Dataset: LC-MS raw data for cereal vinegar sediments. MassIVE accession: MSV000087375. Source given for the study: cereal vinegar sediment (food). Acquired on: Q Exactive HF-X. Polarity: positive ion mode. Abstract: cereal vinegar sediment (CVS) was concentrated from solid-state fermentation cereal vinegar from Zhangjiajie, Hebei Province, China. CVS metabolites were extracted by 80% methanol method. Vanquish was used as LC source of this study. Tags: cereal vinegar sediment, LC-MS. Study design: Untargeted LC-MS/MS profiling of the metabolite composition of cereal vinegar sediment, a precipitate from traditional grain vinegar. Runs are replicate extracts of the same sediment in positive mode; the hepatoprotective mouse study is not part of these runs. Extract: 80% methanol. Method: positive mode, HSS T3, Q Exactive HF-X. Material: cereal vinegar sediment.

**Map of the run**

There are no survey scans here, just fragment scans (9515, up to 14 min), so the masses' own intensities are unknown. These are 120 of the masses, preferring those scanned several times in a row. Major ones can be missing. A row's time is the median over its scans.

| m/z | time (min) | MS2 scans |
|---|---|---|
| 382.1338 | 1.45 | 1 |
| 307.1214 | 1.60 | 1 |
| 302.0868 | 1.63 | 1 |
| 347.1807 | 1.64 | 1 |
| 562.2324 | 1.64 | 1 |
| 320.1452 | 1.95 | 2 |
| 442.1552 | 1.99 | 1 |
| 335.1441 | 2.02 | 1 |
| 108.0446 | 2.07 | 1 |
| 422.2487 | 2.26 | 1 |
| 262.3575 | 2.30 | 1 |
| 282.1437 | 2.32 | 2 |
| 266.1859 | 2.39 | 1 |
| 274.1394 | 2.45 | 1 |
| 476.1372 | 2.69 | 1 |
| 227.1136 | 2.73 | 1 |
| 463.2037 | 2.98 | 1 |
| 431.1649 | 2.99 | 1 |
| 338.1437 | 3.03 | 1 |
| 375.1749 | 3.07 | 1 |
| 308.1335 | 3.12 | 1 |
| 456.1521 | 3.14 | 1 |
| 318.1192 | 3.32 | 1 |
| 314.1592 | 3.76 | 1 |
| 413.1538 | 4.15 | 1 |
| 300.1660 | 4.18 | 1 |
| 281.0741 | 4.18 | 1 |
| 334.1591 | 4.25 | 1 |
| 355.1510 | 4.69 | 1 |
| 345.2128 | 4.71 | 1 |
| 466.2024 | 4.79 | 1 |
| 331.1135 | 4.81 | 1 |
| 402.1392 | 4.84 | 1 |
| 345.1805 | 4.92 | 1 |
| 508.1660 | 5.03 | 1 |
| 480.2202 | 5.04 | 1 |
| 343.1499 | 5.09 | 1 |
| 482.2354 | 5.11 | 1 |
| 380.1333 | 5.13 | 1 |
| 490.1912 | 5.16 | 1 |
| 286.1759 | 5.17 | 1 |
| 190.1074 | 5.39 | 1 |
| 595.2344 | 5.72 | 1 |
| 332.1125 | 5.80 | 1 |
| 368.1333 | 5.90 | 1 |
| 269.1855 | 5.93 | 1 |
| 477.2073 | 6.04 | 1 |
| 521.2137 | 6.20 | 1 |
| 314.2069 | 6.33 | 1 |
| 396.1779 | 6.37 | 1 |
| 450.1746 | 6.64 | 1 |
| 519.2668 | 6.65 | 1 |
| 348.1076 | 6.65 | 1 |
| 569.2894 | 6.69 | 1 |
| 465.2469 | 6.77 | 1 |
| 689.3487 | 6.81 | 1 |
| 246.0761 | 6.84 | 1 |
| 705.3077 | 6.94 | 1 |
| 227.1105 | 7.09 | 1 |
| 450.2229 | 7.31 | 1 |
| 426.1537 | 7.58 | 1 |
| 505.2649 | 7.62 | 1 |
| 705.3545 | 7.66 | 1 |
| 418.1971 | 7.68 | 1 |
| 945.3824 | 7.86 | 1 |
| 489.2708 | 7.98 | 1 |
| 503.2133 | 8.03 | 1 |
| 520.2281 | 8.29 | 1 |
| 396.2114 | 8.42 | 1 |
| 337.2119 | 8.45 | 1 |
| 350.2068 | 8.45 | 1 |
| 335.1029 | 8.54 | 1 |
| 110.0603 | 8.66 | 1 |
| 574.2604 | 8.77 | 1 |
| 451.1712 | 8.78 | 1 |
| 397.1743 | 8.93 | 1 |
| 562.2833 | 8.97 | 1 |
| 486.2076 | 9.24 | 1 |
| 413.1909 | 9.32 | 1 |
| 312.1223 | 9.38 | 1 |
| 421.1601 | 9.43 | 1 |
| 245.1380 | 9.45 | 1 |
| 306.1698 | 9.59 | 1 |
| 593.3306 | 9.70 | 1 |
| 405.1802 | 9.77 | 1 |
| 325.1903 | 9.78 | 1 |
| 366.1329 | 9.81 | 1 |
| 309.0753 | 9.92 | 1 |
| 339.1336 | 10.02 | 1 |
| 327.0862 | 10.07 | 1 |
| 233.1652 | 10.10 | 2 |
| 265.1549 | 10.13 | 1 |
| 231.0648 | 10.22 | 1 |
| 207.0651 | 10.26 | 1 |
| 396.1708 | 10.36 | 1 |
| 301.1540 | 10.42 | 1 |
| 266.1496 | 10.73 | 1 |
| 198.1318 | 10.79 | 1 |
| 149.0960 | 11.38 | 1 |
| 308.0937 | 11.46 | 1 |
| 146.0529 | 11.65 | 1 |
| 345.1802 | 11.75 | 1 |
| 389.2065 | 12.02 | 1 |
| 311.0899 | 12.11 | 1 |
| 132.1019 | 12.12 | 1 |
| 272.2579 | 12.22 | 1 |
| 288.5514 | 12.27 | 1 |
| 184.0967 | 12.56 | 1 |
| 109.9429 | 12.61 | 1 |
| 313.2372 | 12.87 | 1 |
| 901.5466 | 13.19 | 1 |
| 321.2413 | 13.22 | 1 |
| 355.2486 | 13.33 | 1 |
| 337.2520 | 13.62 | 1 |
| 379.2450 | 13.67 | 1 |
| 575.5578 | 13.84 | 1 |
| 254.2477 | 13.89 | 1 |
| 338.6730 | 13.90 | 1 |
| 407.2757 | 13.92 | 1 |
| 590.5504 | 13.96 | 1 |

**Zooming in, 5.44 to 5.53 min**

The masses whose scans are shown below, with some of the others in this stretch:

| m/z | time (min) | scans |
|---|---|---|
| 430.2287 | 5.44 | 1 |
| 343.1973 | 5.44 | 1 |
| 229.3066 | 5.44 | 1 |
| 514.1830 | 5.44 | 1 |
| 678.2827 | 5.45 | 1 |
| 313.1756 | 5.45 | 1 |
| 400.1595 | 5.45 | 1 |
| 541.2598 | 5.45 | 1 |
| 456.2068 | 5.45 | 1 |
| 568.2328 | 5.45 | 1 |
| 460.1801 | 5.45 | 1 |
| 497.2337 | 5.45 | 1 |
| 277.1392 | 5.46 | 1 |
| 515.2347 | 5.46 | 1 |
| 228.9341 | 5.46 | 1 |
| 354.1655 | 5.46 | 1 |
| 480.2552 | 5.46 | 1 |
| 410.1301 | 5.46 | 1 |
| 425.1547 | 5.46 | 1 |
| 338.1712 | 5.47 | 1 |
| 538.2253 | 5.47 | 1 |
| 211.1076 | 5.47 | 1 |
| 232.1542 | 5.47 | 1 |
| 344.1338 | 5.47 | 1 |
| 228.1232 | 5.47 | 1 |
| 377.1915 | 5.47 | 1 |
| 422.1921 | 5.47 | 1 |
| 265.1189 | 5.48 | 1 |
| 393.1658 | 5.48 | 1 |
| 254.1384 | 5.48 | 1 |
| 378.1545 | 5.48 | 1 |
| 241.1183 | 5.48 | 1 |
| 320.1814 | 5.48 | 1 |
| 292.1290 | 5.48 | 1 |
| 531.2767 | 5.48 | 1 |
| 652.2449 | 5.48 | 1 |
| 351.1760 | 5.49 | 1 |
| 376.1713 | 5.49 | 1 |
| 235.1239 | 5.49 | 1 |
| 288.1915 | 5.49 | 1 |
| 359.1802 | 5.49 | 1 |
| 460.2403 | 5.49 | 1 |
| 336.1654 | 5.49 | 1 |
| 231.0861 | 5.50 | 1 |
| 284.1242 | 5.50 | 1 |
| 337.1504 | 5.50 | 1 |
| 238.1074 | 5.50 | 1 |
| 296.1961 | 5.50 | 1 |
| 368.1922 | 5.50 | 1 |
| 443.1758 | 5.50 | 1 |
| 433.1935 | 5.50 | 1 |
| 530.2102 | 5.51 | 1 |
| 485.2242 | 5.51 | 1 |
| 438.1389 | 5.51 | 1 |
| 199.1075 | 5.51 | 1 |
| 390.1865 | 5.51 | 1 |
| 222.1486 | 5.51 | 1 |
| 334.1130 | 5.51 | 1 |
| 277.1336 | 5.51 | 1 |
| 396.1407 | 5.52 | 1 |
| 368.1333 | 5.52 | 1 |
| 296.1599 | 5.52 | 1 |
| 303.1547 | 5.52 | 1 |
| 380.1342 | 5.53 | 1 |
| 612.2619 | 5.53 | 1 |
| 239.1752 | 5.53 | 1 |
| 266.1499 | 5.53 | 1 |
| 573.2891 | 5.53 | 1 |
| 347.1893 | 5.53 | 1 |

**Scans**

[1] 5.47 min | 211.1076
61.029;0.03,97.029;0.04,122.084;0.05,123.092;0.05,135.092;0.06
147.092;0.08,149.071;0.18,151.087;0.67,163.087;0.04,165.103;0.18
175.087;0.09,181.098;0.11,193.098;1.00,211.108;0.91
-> The ion is C10H15N2O3+. (p = 0.99).
Fragment ions:
- m/z 211.108 C10H15N2O3+ (precursor)
- m/z 193.098 C10H13N2O2+
- m/z 181.098 C9H13N2O2+
- m/z 175.087 C10H11N2O+
- m/z 165.103 C9H13N2O+
- m/z 151.087 C8H11N2O+
- m/z 149.071 C8H9N2O+
- m/z 147.092 C9H11N2+
- m/z 135.092 C8H11N2+
- m/z 123.092 C7H11N2+
- m/z 97.029 C5H5O2+

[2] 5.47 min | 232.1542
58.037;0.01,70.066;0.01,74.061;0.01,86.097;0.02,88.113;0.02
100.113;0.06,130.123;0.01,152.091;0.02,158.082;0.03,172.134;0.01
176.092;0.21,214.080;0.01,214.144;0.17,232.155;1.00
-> The ion is C11H22NO4+. (p = 0.99).
Fragment ions:
- m/z 232.155 C11H22NO4+ (precursor)
- m/z 214.144 C11H20NO3+
- m/z 176.092 C7H14NO4+
- m/z 172.134 C9H18NO2+
- m/z 158.082 C7H12NO3+
- m/z 130.123 C7H16NO+
- m/z 100.113 C6H14N+
- m/z 88.113 C5H14N+
- m/z 86.097 C5H12N+
- m/z 74.061 C3H8NO+
- m/z 70.066 C4H8N+

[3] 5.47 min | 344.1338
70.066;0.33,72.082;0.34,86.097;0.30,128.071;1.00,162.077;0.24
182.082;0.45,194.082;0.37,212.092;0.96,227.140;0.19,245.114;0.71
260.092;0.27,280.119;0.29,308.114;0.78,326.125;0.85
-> Ion C15H22NO8+, likely [M+H]+ of C15H21NO8; structure open. (p = 0.98). Likely class: Carboxylic acids and derivatives.
Fragment ions:
- m/z 326.125 C15H20NO7+
- m/z 308.114 C15H18NO6+
- m/z 280.119 C14H18NO5+
- m/z 260.092 C14H14NO4+
- m/z 212.092 C10H14NO4+
- m/z 194.082 C10H12NO3+
- m/z 182.082 C9H12NO3+
- m/z 162.077 C6H12NO4+
- m/z 128.071 C6H10NO2+
- m/z 86.097 C5H12N+
- m/z 72.082 C4H10N+
- m/z 70.066 C4H8N+

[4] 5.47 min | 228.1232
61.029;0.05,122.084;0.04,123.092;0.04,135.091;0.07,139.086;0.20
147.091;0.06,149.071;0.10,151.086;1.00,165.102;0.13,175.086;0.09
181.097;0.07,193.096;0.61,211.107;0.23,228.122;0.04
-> Ion formula probably C11H18NO4+. A better scan would help confirm this. Much of the strong signal is not assigned to this ion.

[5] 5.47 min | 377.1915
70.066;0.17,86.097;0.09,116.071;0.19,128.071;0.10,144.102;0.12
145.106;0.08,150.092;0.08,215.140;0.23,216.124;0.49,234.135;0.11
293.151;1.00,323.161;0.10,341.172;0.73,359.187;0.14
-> Ion C16H29N2O8+, likely [M+H]+ of C16H28N2O8; structure open. (p = 0.88).
Structure candidates for C16H28N2O8 [M+H]+, most likely first:
- CC(C)C(NCC(=O)C(O)C(O)C(O)CO)C(=O)N1CCCC1C(=O)O (in silico), p=0.09
- CC(C)C(NCC1(O)OC(CO)C(O)C1O)C(=O)N1CCCC1C(=O)O (in silico), p=0.05
- not listed, p=0.86
Fragment ions:
- m/z 341.172 C16H25N2O6+
- m/z 323.161 C16H23N2O5+
- m/z 293.151 C15H21N2O4+
- m/z 234.135 C10H20NO5+
- m/z 216.124 C10H18NO4+
- m/z 215.140 C10H19N2O3+
- m/z 150.092 C9H12NO+
- m/z 144.102 C7H14NO2+
- m/z 128.071 C6H10NO2+
- m/z 116.071 C5H10NO2+
- m/z 86.097 C5H12N+
- m/z 70.066 C4H8N+

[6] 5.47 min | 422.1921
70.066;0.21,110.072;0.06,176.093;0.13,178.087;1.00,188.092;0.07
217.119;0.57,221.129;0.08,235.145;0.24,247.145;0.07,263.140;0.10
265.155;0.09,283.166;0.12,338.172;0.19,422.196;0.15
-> Ion formula probably C20H28N3O7+. A better scan would help confirm this. (p = 0.71).
Fragment ions:
- m/z 422.196 C20H28N3O7+ (precursor)
- m/z 338.172 C16H24N3O5+
- m/z 283.166 C14H23N2O4+
- m/z 265.155 C14H21N2O3+
- m/z 263.140 C14H19N2O3+
- m/z 247.145 C14H19N2O2+
- m/z 235.145 C13H19N2O2+
- m/z 221.129 C12H17N2O2+
- m/z 217.119 C9H17N2O4+
- m/z 188.092 C8H14NO4+
- m/z 178.087 C10H12NO2+
- m/z 176.093 C7H14NO4+
- m/z 110.072 C5H8N3+
- m/z 70.066 C4H8N+

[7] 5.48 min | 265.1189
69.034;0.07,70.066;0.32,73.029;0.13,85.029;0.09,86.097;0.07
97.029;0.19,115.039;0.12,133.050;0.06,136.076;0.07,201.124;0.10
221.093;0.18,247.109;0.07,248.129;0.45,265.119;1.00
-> The ion is C13H17N2O4+. (p = 0.97).
Fragment ions:
- m/z 265.119 C13H17N2O4+ (precursor)
- m/z 247.109 C13H15N2O3+
- m/z 221.093 C11H13N2O3+
- m/z 136.076 C8H10NO+
- m/z 133.050 C5H9O4+
- m/z 115.039 C5H7O3+
- m/z 97.029 C5H5O2+
- m/z 86.097 C5H12N+
- m/z 85.029 C4H5O2+
- m/z 73.029 C3H5O2+
- m/z 70.066 C4H8N+
- m/z 69.034 C4H5O+

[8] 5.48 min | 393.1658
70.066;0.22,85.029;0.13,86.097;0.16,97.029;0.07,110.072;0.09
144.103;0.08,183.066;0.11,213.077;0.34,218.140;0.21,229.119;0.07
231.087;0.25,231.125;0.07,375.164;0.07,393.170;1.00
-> Low-mass fragments fit 144.103 C7H14NO2+, 110.072 C5H8N3+, 97.029 C5H5O2+, 86.097 C5H12N+, 85.029 C4H5O2+, 70.066 C4H8N+. Often a marker: 110.072 (histidine immonium), 86.097 (leucine or isoleucine immonium), 70.066 (proline immonium); isomers are possible. No confident formula. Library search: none.

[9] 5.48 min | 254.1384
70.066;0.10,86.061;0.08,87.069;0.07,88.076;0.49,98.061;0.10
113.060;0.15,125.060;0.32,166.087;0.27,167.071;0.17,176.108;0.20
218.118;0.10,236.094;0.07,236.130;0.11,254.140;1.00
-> Ion C13H20NO4+, likely [M+H]+ of C13H19NO4; structure open. (p = 0.84).
Fragment ions:
- m/z 254.140 C13H20NO4+ (precursor)
- m/z 236.130 C13H18NO3+
- m/z 218.118 C13H16NO2+
- m/z 176.108 C11H14NO+
- m/z 167.071 C9H11O3+
- m/z 166.087 C9H12NO2+
- m/z 125.060 C7H9O2+
- m/z 113.060 C6H9O2+
- m/z 98.061 C5H8NO+
- m/z 88.076 C4H10NO+
- m/z 86.061 C4H8NO+
- m/z 70.066 C4H8N+

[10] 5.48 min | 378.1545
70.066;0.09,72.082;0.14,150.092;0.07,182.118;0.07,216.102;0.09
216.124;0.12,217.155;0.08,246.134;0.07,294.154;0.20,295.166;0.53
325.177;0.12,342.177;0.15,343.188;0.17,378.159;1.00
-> Losses from the precursor: C6H10O5 to 216.102. Low-mass fragments fit 150.092 C9H12NO+, 72.082 C4H10N+, 70.066 C4H8N+. Often a marker: 70.066 (proline immonium); isomers are possible. No confident formula. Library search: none.

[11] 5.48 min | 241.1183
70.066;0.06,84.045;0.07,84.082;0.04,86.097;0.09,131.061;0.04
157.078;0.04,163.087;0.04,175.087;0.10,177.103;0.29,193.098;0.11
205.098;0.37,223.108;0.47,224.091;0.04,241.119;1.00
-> The ion is C11H17N2O4+. (p = 1.00).
Fragment ions:
- m/z 241.119 C11H17N2O4+ (precursor)
- m/z 223.108 C11H15N2O3+
- m/z 205.098 C11H13N2O2+
- m/z 193.098 C10H13N2O2+
- m/z 177.103 C10H13N2O+
- m/z 175.087 C10H11N2O+
- m/z 163.087 C9H11N2O+
- m/z 131.061 C8H7N2+
- m/z 86.097 C5H12N+
- m/z 84.082 C5H10N+
- m/z 84.045 C4H6NO+
- m/z 70.066 C4H8N+

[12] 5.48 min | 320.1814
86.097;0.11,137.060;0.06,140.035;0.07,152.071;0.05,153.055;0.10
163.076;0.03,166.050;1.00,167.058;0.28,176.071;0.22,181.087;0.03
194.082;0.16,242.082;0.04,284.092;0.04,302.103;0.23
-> Ion formula probably C13H26N3O6+. Another ion of the same compound would help confirm this. (p = 0.79).
Fragment ions:
- m/z 194.082 C10H12NO3+
- m/z 176.071 C10H10NO2+
- m/z 167.058 C8H9NO3+•
- m/z 166.050 C8H8NO3+
- m/z 153.055 C8H9O3+
- m/z 152.071 C8H10NO2+
- m/z 140.035 C6H6NO3+
- m/z 137.060 C8H9O2+
- m/z 86.097 C5H12N+

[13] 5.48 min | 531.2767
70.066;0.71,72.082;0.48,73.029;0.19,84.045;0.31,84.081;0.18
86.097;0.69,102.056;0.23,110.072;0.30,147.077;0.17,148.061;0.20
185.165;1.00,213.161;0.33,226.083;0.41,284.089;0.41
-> Ion formula probably C22H39N6O9+. This spectrum alone may not be enough to confirm it. (p = 0.70).
Fragment ions:
- m/z 284.089 C11H14N3O6+
- m/z 226.083 C9H12N3O4+
- m/z 213.161 C11H21N2O2+
- m/z 185.165 C10H21N2O+
- m/z 148.061 C5H10NO4+
- m/z 147.077 C5H11N2O3+
- m/z 110.072 C5H8N3+
- m/z 102.056 C4H8NO2+
- m/z 86.097 C5H12N+
- m/z 84.081 C5H10N+
- m/z 84.045 C4H6NO+
- m/z 73.029 C3H5O2+
- m/z 72.082 C4H10N+
- m/z 70.066 C4H8N+

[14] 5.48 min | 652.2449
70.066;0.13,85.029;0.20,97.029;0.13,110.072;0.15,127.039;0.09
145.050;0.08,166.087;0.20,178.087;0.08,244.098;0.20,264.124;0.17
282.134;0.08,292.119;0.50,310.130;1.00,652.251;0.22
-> Ion C27H42NO17+, likely [M+H]+ of C27H41NO17; structure open. (p = 0.93).
Fragment ions:
- m/z 652.251 C27H42NO17+ (precursor)
- m/z 310.130 C15H20NO6+
- m/z 292.119 C15H18NO5+
- m/z 282.134 C14H20NO5+
- m/z 264.124 C14H18NO4+
- m/z 244.098 C14H14NO3+
- m/z 178.087 C10H12NO2+
- m/z 166.087 C9H12NO2+
- m/z 145.050 C6H9O4+
- m/z 127.039 C6H7O3+
- m/z 97.029 C5H5O2+
- m/z 85.029 C4H5O2+
- m/z 70.066 C4H8N+

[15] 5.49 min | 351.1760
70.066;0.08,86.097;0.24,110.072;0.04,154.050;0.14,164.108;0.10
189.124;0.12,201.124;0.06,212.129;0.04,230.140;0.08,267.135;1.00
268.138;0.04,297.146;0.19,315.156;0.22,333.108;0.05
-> Ion C14H27N2O8+, likely [M+H]+ of C14H26N2O8; structure open. (p = 0.98). Likely class: Carboxylic acids and derivatives.
Structure candidates for C14H26N2O8 [M+H]+, most likely first:
- CC(C)CC(NCC(=O)C(O)C(O)C(O)CO)C(=O)NCC(=O)O (in silico), p=0.10
- CC(C)CC(NC(C=O)C(O)C(O)C(O)CO)C(=O)NCC(=O)O (in silico), p=0.03
- not listed, p=0.87
Fragment ions:
- m/z 315.156 C14H23N2O6+
- m/z 297.146 C14H21N2O5+
- m/z 267.135 C13H19N2O4+
- m/z 230.140 C11H20NO4+
- m/z 212.129 C11H18NO3+
- m/z 201.124 C9H17N2O3+
- m/z 189.124 C8H17N2O3+
- m/z 164.108 C10H14NO+
- m/z 154.050 C7H8NO3+
- m/z 86.097 C5H12N+
- m/z 70.066 C4H8N+

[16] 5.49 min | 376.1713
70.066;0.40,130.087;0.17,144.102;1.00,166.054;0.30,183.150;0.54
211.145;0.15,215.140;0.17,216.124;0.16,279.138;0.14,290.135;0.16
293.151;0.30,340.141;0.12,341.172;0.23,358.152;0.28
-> Low-mass fragments fit 144.102 C7H14NO2+, 130.087 C6H12NO2+, 70.066 C4H8N+. Often a marker: 70.066 (proline immonium); isomers are possible. Tentative formulas, best first: C15H26N3O8+ 0.40. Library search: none.

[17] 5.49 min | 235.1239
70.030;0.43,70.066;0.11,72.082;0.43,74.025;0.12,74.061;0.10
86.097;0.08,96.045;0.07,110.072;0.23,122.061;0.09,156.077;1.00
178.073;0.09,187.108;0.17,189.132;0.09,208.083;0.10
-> Low-mass fragments fit 86.097 C5H12N+, 74.061 C3H8NO+, 74.025 C2H4NO2+, 72.082 C4H10N+, 70.066 C4H8N+, 70.030 C3H4NO+. No confident formula. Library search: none.

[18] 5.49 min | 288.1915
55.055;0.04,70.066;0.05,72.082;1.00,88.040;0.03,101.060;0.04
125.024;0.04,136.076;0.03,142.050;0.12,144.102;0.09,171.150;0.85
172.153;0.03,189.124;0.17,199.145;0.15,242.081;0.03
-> Ion C13H26N3O4+, likely [M+H]+ of C13H25N3O4; structure open. (p = 0.99).
Fragment ions:
- m/z 199.145 C10H19N2O2+
- m/z 189.124 C8H17N2O3+
- m/z 171.150 C9H19N2O+
- m/z 144.102 C7H14NO2+
- m/z 142.050 C6H8NO3+
- m/z 125.024 C6H5O3+
- m/z 101.060 C5H9O2+
- m/z 72.082 C4H10N+
- m/z 70.066 C4H8N+

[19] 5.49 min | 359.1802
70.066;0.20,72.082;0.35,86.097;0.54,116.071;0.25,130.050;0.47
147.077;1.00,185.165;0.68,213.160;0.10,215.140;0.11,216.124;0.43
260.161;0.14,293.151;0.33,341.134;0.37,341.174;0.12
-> Low-mass fragments fit 147.077 C5H11N2O3+, 130.050 C5H8NO3+, 116.071 C5H10NO2+, 86.097 C5H12N+, 72.082 C4H10N+, 70.066 C4H8N+. Often a marker: 86.097 (leucine or isoleucine immonium), 70.066 (proline immonium); isomers are possible. Tentative formulas, best first: C16H27N2O7+ 0.25. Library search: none.

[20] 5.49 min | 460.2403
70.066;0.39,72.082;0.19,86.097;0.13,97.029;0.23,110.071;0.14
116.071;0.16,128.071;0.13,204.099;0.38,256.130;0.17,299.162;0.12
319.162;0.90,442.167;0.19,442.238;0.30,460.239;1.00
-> Low-mass fragments fit 128.071 C6H10NO2+, 116.071 C5H10NO2+, 110.071 C5H8N3+, 97.029 C5H5O2+, 86.097 C5H12N+, 72.082 C4H10N+, 70.066 C4H8N+. Often a marker: 110.071 (histidine immonium), 70.066 (proline immonium); isomers are possible. No confident formula. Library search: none.

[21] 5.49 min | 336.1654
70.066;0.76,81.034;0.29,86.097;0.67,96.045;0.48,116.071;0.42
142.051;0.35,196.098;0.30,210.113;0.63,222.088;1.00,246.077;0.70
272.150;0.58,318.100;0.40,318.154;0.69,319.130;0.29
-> Ion C14H26NO8+, likely [M+H]+ of C14H25NO8; structure open. A better scan would help confirm this. (p = 0.86).
Fragment ions:
- m/z 272.150 C13H22NO5+
- m/z 210.113 C11H16NO3+
- m/z 142.051 C6H8NO3+
- m/z 116.071 C5H10NO2+
- m/z 96.045 C5H6NO+
- m/z 86.097 C5H12N+
- m/z 81.034 C5H5O+
- m/z 70.066 C4H8N+

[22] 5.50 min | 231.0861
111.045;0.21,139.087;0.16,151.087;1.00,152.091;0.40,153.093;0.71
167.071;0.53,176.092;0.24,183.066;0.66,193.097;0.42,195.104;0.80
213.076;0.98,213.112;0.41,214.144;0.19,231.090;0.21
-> Losses from the precursor: H2O to 213.076, CH2O2 + H2O to 167.071. Low-mass fragments fit 151.087 C8H11N2O+, 139.087 C7H11N2O+, 111.045 C6H7O2+. No confident formula. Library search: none.

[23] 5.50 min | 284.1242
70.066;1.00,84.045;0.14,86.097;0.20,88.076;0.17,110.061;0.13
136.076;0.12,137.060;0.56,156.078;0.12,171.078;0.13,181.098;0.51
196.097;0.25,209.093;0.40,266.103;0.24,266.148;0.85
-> Losses from the precursor: C2H5NO2 to 209.093. Low-mass fragments fit 136.076 C8H10NO+, 110.061 C6H8NO+, 88.076 C4H10NO+, 86.097 C5H12N+, 84.045 C4H6NO+, 70.066 C4H8N+. Often a marker: 86.097 (leucine or isoleucine immonium), 70.066 (proline immonium); isomers are possible. No confident formula. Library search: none.

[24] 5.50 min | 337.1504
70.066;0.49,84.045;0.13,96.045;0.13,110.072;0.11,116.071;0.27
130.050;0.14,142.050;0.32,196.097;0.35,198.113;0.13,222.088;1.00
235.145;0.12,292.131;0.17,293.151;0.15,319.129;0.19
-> Losses from the precursor: CH3NO to 292.131. Low-mass fragments fit 142.050 C6H8NO3+, 130.050 C5H8NO3+, 116.071 C5H10NO2+, 110.072 C5H8N3+, 96.045 C5H6NO+, 84.045 C4H6NO+, 70.066 C4H8N+. Often a marker: 70.066 (proline immonium); isomers are possible. Tentative formulas, best first: C15H21N4O5+ 0.49. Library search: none.

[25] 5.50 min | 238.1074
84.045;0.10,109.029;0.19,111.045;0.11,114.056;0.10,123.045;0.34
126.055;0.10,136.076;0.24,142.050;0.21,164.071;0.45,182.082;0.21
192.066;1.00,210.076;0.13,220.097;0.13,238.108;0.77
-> The ion is C12H16NO4+. (p = 1.00).
Fragment ions:
- m/z 238.108 C12H16NO4+ (precursor)
- m/z 220.097 C12H14NO3+
- m/z 210.076 C10H12NO4+
- m/z 192.066 C10H10NO3+
- m/z 182.082 C9H12NO3+
- m/z 164.071 C9H10NO2+
- m/z 142.050 C6H8NO3+
- m/z 136.076 C8H10NO+
- m/z 126.055 C6H8NO2+
- m/z 123.045 C7H7O2+
- m/z 114.056 C5H8NO2+
- m/z 111.045 C6H7O2+
- m/z 109.029 C6H5O2+
- m/z 84.045 C4H6NO+

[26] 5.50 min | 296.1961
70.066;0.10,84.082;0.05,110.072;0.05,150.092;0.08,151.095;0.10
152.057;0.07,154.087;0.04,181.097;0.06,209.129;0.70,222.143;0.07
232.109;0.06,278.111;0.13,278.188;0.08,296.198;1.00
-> Losses from the precursor: H2O to 278.188. Tentative formulas, best first: C15H26N3O3+ 0.73. Top candidate: [M+H]+ of C15H25N3O3. Under C15H26N3O3+: fragments: 278.188 C15H24N3O2+, 209.129 C11H17N2O2+, 181.097 C9H13N2O2+, 154.087 C8H12NO2+, 150.092 C9H12NO+, 110.072 C5H8N3+, 84.082 C5H10N+, 70.066 C4H8N+. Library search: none.

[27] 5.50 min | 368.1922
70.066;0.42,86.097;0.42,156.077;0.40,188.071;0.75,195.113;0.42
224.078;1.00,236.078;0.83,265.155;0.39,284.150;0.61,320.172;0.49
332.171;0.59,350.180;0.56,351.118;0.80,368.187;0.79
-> Low-mass fragments fit 156.077 C6H10N3O2+, 86.097 C5H12N+, 70.066 C4H8N+. Often a marker: 86.097 (leucine or isoleucine immonium), 70.066 (proline immonium); isomers are possible. No confident formula. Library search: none.

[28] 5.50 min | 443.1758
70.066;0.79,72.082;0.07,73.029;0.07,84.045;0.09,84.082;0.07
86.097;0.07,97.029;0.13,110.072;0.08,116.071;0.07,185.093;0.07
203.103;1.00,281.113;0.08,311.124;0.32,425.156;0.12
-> Low-mass fragments fit 116.071 C5H10NO2+, 110.072 C5H8N3+, 97.029 C5H5O2+, 86.097 C5H12N+, 84.082 C5H10N+, 84.045 C4H6NO+, 73.029 C3H5O2+, 72.082 C4H10N+, 70.066 C4H8N+. Often a marker: 70.066 (proline immonium); isomers are possible. No confident formula. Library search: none.

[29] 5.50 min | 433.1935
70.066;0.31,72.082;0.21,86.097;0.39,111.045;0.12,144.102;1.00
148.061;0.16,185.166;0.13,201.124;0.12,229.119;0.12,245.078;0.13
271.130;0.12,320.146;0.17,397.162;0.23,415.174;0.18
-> Ion formula probably C17H29N4O9+. This spectrum alone may not be enough to confirm it. (p = 0.56).
Fragment ions:
- m/z 320.146 C12H22N3O7+
- m/z 271.130 C12H19N2O5+
- m/z 245.078 C9H13N2O6+
- m/z 229.119 C10H17N2O4+
- m/z 201.124 C9H17N2O3+
- m/z 185.166 C10H21N2O+
- m/z 148.061 C5H10NO4+
- m/z 144.102 C7H14NO2+
- m/z 111.045 C6H7O2+
- m/z 86.097 C5H12N+
- m/z 72.082 C4H10N+
- m/z 70.066 C4H8N+

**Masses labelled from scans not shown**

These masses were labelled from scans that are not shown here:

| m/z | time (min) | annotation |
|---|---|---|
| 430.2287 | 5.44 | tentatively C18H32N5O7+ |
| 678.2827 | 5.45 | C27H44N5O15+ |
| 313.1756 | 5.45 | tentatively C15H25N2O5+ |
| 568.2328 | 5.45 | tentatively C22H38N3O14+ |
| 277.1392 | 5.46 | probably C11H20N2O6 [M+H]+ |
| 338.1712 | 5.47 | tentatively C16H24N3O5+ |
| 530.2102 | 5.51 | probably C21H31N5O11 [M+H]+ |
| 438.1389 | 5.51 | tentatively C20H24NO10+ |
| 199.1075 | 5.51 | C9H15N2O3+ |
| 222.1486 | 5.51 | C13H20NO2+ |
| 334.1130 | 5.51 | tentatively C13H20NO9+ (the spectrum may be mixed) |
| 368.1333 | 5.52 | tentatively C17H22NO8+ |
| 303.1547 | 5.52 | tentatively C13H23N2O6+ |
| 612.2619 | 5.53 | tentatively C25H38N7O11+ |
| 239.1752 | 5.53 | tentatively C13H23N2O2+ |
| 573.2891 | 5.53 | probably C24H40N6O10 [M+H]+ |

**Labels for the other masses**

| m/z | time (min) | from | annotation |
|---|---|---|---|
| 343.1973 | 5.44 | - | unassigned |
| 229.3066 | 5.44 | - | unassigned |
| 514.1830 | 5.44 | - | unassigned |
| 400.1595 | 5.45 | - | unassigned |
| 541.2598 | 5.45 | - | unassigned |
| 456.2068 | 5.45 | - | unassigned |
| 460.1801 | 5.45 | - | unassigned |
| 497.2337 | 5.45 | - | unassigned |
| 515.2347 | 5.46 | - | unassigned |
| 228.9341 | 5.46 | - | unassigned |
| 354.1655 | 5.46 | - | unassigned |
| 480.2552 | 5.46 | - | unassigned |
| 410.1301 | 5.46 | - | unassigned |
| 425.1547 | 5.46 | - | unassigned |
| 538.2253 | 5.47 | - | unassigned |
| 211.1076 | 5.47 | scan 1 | C10H15N2O3+ |
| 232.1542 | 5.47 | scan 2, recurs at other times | C11H22NO4+ (perhaps background, or a peak's tail) |
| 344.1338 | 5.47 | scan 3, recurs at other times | probably C15H21NO8 [M+H]+ (perhaps background, or a peak's tail) |
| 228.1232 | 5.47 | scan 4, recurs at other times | tentatively C11H18NO4+ (the spectrum may be mixed) (perhaps background, or a peak's tail) |
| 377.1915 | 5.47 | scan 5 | probably C16H28N2O8 [M+H]+ |
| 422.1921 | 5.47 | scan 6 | tentatively C20H28N3O7+ |
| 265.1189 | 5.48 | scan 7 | C13H17N2O4+ |
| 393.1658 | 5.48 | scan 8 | unassigned |
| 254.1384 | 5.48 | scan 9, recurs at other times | probably C13H19NO4 [M+H]+ (perhaps background, or a peak's tail) |
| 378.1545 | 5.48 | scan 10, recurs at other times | unassigned (perhaps background, or a peak's tail) |
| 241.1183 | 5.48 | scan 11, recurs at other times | C11H17N2O4+ (perhaps background, or a peak's tail) |
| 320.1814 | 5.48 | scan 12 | tentatively C13H26N3O6+ |
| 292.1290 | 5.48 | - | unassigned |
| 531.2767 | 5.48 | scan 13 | tentatively C22H39N6O9+ |
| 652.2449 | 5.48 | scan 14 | probably C27H41NO17 [M+H]+ |
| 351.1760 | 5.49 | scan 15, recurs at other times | probably C14H26N2O8 [M+H]+ (perhaps background, or a peak's tail) |
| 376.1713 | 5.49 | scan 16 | unassigned |
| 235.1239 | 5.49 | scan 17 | unassigned |
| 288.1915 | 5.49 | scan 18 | probably C13H25N3O4 [M+H]+ |
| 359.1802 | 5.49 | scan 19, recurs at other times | unassigned (perhaps background, or a peak's tail) |
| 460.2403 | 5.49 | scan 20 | unassigned |
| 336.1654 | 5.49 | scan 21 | probably C14H25NO8 [M+H]+ |
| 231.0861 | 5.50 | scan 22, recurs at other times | unassigned (perhaps background, or a peak's tail) |
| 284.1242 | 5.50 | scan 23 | unassigned |
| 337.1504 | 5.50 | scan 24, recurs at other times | unassigned (perhaps background, or a peak's tail) |
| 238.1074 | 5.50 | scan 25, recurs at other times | C12H16NO4+ (perhaps background, or a peak's tail) |
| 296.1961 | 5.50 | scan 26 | unassigned |
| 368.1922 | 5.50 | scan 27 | unassigned |
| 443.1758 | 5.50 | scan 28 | unassigned |
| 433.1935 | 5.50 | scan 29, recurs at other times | tentatively C17H29N4O9+ (perhaps background, or a peak's tail) |
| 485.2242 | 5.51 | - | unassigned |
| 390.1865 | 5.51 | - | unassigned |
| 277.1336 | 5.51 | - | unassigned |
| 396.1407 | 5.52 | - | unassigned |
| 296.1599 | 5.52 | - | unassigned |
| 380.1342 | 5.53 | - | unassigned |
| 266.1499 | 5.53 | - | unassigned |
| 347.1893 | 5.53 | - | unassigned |